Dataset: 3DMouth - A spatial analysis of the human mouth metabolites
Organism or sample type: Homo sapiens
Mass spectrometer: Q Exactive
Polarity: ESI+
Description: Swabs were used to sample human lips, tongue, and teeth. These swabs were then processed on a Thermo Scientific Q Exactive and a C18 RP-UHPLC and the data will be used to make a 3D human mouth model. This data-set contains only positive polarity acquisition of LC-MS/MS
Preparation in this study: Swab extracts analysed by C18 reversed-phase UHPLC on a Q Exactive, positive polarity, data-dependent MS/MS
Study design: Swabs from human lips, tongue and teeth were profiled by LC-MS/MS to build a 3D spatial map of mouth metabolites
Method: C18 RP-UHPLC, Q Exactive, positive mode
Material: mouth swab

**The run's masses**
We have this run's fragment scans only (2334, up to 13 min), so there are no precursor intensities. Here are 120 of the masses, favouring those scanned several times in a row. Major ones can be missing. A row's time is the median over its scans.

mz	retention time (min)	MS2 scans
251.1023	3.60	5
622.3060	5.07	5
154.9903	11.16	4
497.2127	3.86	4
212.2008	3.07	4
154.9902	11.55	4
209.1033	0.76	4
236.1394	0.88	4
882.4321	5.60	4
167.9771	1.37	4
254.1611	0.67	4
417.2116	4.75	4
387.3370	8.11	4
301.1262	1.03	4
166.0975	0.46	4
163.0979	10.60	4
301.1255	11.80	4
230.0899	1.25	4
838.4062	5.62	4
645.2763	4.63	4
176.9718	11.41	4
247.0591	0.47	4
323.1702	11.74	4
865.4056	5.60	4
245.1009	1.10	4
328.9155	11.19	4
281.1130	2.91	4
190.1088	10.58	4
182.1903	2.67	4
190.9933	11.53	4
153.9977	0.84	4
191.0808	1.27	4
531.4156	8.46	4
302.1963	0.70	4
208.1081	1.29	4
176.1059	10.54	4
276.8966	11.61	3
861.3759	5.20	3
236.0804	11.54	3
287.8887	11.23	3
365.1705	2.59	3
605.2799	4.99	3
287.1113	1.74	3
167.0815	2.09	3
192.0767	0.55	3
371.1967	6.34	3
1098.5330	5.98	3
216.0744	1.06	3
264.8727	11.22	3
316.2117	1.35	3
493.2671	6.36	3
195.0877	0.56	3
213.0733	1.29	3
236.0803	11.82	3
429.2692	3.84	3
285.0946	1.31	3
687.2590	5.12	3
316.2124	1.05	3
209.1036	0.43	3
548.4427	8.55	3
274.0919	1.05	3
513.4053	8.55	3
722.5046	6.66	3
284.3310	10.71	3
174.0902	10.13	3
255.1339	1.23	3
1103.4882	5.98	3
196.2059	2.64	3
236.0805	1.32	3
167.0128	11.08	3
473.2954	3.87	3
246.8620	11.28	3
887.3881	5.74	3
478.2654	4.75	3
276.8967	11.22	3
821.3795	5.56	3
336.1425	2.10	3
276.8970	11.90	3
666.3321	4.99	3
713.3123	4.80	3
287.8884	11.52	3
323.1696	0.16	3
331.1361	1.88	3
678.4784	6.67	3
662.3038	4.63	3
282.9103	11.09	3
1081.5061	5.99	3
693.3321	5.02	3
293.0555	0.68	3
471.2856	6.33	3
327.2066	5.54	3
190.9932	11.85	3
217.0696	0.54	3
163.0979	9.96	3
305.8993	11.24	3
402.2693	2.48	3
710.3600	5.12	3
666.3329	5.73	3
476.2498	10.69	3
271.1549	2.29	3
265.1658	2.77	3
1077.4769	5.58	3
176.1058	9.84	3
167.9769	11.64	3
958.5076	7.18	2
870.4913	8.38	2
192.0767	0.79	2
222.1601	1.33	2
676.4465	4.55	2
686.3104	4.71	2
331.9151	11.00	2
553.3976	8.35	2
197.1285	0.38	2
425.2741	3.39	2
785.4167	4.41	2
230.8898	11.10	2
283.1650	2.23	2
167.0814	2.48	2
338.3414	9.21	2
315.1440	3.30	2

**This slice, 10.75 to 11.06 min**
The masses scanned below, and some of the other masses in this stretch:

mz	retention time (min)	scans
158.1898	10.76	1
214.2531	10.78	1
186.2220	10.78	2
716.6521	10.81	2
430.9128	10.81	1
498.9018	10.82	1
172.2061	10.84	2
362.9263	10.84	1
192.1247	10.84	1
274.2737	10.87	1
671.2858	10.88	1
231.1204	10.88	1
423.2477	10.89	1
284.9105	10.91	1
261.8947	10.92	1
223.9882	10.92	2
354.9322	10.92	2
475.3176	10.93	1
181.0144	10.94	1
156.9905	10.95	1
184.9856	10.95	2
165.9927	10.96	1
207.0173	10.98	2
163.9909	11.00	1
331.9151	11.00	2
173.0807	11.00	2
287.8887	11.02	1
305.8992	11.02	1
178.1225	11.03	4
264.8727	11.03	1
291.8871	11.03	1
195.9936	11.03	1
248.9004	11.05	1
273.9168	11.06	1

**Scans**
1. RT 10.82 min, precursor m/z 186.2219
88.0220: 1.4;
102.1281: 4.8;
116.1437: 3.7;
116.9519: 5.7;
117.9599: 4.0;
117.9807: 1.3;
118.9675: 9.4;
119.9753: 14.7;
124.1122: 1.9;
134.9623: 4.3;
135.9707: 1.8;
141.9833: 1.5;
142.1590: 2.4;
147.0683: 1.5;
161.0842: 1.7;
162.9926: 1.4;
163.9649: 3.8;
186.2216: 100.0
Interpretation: Best ion formula, uncertain: C12H28N+. The call may need more than this one scan.

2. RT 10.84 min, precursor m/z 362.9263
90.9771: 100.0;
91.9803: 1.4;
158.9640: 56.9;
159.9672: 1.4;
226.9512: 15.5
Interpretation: Likely salt cluster ion. Confidence 0.94.

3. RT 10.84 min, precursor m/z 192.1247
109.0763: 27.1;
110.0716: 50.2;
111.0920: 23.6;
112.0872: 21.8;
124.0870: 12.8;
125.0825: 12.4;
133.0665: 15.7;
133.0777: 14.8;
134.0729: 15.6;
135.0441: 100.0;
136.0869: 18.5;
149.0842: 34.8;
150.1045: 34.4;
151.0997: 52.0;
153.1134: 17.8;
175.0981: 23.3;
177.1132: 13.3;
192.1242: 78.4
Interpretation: Ion formula C9H14N5+; adduct and structure open.

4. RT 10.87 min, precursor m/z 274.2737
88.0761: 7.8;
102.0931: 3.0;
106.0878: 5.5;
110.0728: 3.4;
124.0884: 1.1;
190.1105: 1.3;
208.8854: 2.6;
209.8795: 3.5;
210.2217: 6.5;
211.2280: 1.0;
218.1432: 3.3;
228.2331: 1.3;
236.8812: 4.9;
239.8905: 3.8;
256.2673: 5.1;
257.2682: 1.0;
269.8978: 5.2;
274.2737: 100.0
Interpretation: Ion formula C16H36NO2+; adduct and structure open.

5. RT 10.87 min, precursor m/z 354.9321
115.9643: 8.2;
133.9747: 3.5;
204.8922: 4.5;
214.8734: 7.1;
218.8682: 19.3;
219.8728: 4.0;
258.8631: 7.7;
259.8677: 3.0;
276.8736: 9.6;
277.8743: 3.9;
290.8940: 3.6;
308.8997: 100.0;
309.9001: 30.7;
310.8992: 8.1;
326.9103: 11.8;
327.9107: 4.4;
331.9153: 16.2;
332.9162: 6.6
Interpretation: Likely inorganic or metal-containing ion. Confidence 0.80.

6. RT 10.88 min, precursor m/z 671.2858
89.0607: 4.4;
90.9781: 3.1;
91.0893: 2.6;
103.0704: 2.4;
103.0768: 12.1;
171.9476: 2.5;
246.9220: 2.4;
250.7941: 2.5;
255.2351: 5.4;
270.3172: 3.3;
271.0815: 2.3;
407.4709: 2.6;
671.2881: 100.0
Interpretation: Best ion formula, uncertain: C30H48NaO15+. This ion alone may not settle the call. Confidence 0.55.
Assigned peaks: 671.2881 = C30H48NaO15+ precursor | 103.0768 = C5H11O2+ | 90.9781 = C3NaO2+ | 89.0607 = C4H9O2+

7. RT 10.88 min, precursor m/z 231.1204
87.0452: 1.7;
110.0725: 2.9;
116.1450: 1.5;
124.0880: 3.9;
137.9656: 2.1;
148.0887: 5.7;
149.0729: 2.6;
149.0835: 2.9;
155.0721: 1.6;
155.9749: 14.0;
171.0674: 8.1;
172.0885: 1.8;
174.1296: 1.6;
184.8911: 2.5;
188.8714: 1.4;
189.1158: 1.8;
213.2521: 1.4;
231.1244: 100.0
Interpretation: No annotation.

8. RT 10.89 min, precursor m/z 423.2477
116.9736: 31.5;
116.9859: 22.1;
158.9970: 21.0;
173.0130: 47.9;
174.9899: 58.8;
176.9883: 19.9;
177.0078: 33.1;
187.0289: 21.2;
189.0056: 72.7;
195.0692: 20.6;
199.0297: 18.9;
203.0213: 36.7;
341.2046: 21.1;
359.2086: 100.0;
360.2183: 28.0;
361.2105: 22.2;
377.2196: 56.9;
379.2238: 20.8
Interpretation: No annotation.

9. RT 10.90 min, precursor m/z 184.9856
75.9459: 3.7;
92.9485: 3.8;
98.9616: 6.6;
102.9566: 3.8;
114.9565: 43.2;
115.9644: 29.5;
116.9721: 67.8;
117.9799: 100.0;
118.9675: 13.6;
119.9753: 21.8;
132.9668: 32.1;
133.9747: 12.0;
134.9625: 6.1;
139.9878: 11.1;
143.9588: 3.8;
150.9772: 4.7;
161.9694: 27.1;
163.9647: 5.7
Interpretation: Likely inorganic or metal-containing ion. Confidence 0.80.

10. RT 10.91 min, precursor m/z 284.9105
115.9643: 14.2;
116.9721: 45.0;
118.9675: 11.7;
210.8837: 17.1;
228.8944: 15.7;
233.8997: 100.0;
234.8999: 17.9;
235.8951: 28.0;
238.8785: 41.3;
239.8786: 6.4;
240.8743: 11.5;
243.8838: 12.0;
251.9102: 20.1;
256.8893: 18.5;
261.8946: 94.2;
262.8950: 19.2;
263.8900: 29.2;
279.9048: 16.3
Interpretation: Likely inorganic or metal-containing ion. Confidence 0.80.

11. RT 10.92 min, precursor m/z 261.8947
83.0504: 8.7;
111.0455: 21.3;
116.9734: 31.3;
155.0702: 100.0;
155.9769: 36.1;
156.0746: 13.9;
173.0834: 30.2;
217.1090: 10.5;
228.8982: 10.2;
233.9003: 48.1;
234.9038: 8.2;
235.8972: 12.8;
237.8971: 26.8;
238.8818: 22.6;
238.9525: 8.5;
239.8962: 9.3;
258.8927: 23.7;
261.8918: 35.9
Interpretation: Likely inorganic or metal-containing ion. Confidence 0.80.

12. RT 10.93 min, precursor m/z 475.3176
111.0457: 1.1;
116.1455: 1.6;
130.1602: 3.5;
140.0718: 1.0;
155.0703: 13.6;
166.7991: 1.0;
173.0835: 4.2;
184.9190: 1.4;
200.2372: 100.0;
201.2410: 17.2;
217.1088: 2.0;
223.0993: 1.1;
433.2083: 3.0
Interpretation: Candidate ion formulas, none certain: C27H43N2O5+ 0.19.

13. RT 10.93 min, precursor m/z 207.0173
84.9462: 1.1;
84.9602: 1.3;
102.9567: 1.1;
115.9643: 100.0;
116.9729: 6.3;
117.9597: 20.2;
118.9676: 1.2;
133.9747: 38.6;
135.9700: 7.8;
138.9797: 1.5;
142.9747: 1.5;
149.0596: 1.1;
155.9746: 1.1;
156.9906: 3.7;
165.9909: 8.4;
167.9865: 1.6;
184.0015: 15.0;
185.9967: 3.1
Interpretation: Likely inorganic or metal-containing ion. Confidence 0.80.

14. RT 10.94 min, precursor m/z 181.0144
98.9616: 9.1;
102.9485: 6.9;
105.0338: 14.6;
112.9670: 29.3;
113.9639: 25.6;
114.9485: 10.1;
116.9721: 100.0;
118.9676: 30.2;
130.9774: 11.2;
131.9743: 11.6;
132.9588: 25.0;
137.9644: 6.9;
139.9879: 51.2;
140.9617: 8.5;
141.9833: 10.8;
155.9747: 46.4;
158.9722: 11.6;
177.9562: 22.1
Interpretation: Likely inorganic or metal-containing ion. Confidence 0.80.

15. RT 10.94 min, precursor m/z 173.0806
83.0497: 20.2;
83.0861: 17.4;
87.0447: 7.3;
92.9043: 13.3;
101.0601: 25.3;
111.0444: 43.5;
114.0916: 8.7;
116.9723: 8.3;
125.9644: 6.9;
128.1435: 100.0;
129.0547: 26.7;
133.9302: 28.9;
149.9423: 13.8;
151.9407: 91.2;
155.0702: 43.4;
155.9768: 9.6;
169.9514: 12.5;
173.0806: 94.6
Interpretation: Ion formula C8H13O4+; adduct and structure open. A better scan would help confirm this.

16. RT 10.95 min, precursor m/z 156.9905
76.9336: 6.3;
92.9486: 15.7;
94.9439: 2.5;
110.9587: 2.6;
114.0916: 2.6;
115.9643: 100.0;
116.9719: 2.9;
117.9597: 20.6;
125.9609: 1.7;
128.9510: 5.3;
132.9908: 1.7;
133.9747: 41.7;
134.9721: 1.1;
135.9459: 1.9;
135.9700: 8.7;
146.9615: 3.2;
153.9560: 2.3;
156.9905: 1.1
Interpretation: Likely inorganic or metal-containing ion. Confidence 0.80.

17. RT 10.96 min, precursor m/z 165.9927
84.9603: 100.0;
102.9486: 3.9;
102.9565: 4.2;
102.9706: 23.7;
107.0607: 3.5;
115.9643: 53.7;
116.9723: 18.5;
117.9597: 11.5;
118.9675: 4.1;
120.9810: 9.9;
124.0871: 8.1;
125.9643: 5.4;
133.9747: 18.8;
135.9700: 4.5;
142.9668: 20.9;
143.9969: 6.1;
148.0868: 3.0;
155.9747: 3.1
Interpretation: Likely inorganic or metal-containing ion. Confidence 0.80.

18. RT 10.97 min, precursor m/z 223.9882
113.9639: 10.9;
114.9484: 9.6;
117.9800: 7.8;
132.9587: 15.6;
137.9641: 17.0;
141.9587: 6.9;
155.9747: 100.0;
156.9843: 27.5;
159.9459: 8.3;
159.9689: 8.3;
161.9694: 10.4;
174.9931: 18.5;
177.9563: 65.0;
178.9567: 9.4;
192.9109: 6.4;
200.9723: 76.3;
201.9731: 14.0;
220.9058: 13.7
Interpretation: Likely inorganic or metal-containing ion. Confidence 0.80.

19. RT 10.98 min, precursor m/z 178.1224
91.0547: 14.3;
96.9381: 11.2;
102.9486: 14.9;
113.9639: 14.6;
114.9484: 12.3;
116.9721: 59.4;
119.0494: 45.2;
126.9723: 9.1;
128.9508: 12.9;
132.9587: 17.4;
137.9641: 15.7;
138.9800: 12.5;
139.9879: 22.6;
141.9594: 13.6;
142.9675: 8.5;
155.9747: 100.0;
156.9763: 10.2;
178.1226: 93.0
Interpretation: Best ion formula, uncertain: C11H16NO+. Much of the strong signal is not assigned to this ion.

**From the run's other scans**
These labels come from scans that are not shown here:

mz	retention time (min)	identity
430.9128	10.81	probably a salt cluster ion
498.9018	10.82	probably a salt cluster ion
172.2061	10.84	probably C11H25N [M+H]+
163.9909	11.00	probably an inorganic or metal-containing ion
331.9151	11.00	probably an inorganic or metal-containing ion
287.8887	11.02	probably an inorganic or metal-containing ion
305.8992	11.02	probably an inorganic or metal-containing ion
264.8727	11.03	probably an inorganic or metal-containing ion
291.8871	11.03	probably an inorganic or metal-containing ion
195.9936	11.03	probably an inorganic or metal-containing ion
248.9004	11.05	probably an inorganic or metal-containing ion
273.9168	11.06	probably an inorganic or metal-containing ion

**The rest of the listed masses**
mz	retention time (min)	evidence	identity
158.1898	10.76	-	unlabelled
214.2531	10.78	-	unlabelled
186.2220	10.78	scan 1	tentatively C12H28N+
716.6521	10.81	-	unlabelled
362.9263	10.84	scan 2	probably a salt cluster ion
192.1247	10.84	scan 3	probably C9H14N5+
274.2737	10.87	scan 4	probably C16H36NO2+
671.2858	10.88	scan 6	tentatively C30H48NaO15+
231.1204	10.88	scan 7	unlabelled
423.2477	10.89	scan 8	unlabelled
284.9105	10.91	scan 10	probably an inorganic or metal-containing ion
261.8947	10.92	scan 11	probably an inorganic or metal-containing ion
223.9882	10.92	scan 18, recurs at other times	probably an inorganic or metal-containing ion (perhaps background, or a peak's tail)
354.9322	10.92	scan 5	probably an inorganic or metal-containing ion
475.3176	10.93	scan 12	unlabelled
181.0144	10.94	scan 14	probably an inorganic or metal-containing ion
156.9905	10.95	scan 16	probably an inorganic or metal-containing ion
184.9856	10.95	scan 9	probably an inorganic or metal-containing ion
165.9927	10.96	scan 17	probably an inorganic or metal-containing ion
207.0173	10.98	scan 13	probably an inorganic or metal-containing ion
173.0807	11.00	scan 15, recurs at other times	probably C8H13O4+ (perhaps background, or a peak's tail)
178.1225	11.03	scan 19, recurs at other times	tentatively C11H16NO+ (the spectrum may be mixed) (perhaps background, or a peak's tail)